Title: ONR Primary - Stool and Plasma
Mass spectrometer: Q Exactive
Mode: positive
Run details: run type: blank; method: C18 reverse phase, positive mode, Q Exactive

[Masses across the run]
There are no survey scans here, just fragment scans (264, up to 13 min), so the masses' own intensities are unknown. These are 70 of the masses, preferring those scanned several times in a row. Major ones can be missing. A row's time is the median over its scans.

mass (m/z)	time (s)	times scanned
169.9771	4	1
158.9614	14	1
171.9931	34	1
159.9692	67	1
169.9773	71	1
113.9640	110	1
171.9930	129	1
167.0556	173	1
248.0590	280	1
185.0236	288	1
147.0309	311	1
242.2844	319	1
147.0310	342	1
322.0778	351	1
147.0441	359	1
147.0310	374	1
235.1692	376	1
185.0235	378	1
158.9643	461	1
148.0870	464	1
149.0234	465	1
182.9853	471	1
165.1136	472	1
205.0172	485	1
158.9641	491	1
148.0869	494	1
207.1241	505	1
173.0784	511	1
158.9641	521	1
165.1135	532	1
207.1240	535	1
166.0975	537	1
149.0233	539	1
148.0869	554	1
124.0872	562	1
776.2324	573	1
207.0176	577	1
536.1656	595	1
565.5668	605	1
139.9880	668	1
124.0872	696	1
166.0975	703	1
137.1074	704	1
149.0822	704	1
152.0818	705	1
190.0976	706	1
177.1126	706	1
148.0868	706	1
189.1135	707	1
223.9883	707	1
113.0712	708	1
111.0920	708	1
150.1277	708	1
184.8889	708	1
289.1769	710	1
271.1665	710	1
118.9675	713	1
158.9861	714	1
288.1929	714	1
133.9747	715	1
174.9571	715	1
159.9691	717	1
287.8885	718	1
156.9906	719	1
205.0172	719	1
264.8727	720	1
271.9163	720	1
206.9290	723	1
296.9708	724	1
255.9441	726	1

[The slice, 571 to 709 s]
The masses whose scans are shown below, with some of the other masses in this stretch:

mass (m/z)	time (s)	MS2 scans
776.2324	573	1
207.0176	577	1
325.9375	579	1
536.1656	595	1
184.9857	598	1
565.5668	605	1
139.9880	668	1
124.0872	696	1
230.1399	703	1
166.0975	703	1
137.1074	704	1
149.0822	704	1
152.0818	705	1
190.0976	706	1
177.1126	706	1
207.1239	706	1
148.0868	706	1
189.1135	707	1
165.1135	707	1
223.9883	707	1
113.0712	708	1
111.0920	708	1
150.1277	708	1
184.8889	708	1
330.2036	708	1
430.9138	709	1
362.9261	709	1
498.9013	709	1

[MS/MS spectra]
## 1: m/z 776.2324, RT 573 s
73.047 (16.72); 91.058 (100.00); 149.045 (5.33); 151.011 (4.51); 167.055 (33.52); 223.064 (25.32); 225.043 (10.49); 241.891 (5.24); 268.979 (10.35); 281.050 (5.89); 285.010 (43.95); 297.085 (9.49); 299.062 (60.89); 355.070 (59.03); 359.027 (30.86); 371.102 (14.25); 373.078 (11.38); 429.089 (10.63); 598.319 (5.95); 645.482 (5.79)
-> Reads as siloxane background ion.

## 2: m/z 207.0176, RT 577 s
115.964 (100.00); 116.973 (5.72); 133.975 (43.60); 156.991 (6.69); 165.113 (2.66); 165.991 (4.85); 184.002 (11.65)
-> Reads as inorganic or metal-containing ion. A better scan would help confirm this.

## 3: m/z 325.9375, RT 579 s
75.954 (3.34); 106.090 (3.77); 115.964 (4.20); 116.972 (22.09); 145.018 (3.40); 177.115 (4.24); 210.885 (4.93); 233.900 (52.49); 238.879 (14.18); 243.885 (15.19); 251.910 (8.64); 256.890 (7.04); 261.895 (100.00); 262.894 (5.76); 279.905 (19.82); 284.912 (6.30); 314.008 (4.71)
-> Reads as inorganic or metal-containing ion.

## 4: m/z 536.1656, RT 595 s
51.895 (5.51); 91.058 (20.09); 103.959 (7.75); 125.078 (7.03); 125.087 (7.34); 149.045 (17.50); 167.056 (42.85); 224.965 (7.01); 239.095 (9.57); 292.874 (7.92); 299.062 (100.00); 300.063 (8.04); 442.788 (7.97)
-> Reads as siloxane background ion.

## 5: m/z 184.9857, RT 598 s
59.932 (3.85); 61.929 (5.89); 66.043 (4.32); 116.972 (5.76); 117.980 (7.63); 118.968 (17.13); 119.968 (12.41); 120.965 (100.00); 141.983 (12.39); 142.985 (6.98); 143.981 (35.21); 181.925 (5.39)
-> Reads as inorganic or metal-containing ion.

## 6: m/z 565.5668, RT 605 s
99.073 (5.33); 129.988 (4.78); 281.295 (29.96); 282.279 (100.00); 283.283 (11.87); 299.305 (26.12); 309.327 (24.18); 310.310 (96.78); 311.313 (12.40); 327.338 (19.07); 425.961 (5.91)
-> [M+H]+ of C36H72N2O2; probably N-[2-(hexadecanoylamino)ethyl]octadecanamide, CCCCCCCCCCCCCCCCCC(=O)NCCNC(=O)CCCCCCCCCCCCCCC or a near isomer. Class: Fatty Acyls.
Peak formulas, by exact mass:
- 327.338 = C20H43N2O+
- 310.310 = C20H40NO+
- 309.327 = C20H41N2+
- 299.305 = C18H39N2O+
- 282.279 = C18H36NO+
- 281.295 = C18H37N2+

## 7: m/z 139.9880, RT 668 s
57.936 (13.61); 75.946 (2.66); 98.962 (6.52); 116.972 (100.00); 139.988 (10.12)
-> Reads as inorganic or metal-containing ion.

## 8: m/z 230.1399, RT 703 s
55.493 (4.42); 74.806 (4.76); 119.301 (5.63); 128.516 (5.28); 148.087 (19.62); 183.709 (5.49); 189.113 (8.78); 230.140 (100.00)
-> Composition C12H16N5+; not identified further. A better scan would help confirm this.
Peak formulas, by exact mass:
- 230.140 = precursor
- 189.113 = C10H13N4+ loss of C2H3N
- 148.087 = C8H10N3+ loss of C4H6N2

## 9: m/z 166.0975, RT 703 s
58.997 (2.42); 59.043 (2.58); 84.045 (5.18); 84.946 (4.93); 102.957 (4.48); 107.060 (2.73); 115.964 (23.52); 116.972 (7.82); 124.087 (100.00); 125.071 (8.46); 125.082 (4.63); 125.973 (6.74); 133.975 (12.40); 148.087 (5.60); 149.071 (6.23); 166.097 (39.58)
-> Ion C8H12N3O+, likely [M+H]+ of C8H11N3O; structure open. A better scan would help confirm this.
Peak formulas, by exact mass:
- 166.097 = precursor
- 149.071 = C8H9N2O+ loss of NH3
- 148.087 = C8H10N3+ loss of H2O
- 125.071 = C6H9N2O+ loss of C2H3N
- 124.087 = C6H10N3+ loss of C2H2O
- 84.045 = C4H6NO+ loss of C4H6N2

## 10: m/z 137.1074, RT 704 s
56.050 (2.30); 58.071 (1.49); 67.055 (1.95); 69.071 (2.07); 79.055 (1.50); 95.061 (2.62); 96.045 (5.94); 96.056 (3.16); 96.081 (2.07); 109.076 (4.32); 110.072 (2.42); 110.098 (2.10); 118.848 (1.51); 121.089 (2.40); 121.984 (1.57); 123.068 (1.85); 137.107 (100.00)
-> Best ion formula, uncertain: C8H13N2+.

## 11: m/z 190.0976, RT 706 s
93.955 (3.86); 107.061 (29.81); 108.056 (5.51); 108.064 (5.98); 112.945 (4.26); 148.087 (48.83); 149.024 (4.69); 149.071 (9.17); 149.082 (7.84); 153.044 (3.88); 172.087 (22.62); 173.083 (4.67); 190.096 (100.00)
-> Formula candidates: C10H12N3O+, score 0.96. If right, neutral C10H11N3O, [M+H]+. If C10H12N3O+: fragment formulas: 172.087 C10H10N3+, 149.071 C8H9N2O+, 148.087 C8H10N3+, 108.056 C5H6N3+, 107.061 C6H7N2+. Neutral losses: H2O to 172.087, C2H2O to 148.087.

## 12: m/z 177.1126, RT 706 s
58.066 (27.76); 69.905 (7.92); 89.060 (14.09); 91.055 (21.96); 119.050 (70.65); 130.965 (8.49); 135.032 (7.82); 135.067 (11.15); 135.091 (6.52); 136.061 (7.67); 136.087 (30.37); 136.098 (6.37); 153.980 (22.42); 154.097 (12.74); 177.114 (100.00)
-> Best ion formula, uncertain: C9H13N4+.

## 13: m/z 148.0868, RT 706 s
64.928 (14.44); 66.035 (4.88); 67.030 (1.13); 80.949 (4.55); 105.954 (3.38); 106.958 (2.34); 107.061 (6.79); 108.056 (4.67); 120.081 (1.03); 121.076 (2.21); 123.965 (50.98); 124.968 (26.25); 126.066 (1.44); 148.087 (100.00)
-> Best ion formula, uncertain: C8H10N3+.

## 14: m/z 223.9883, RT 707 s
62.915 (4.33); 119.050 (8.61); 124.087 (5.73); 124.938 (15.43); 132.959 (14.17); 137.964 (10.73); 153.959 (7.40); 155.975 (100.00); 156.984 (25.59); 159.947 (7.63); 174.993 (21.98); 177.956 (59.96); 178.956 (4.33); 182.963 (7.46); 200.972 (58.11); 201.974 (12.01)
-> Reads as inorganic or metal-containing ion.

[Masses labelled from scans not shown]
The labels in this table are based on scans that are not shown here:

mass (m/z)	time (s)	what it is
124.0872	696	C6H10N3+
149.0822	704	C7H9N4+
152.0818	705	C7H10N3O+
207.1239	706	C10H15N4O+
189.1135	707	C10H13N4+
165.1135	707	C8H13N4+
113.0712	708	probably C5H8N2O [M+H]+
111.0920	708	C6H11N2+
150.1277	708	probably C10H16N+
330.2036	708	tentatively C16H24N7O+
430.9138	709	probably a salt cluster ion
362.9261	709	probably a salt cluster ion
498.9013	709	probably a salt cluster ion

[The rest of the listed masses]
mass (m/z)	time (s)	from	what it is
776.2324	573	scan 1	probably a siloxane background ion
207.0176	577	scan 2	probably an inorganic or metal-containing ion
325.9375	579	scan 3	probably an inorganic or metal-containing ion
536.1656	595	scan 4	probably a siloxane background ion
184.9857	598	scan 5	probably an inorganic or metal-containing ion
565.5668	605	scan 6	likely N-[2-(hexadecanoylamino)ethyl]octadecanamide or an isomer, C36H72N2O2 [M+H]+, usually a lab contaminant
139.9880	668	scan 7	probably an inorganic or metal-containing ion
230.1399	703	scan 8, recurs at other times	probably C12H16N5+ (perhaps background, or a peak's tail)
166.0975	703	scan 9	probably C8H11N3O [M+H]+
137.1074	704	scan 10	tentatively C8H13N2+
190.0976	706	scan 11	unassigned
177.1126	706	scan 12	tentatively C9H13N4+
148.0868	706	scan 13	tentatively C8H10N3+
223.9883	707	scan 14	probably an inorganic or metal-containing ion
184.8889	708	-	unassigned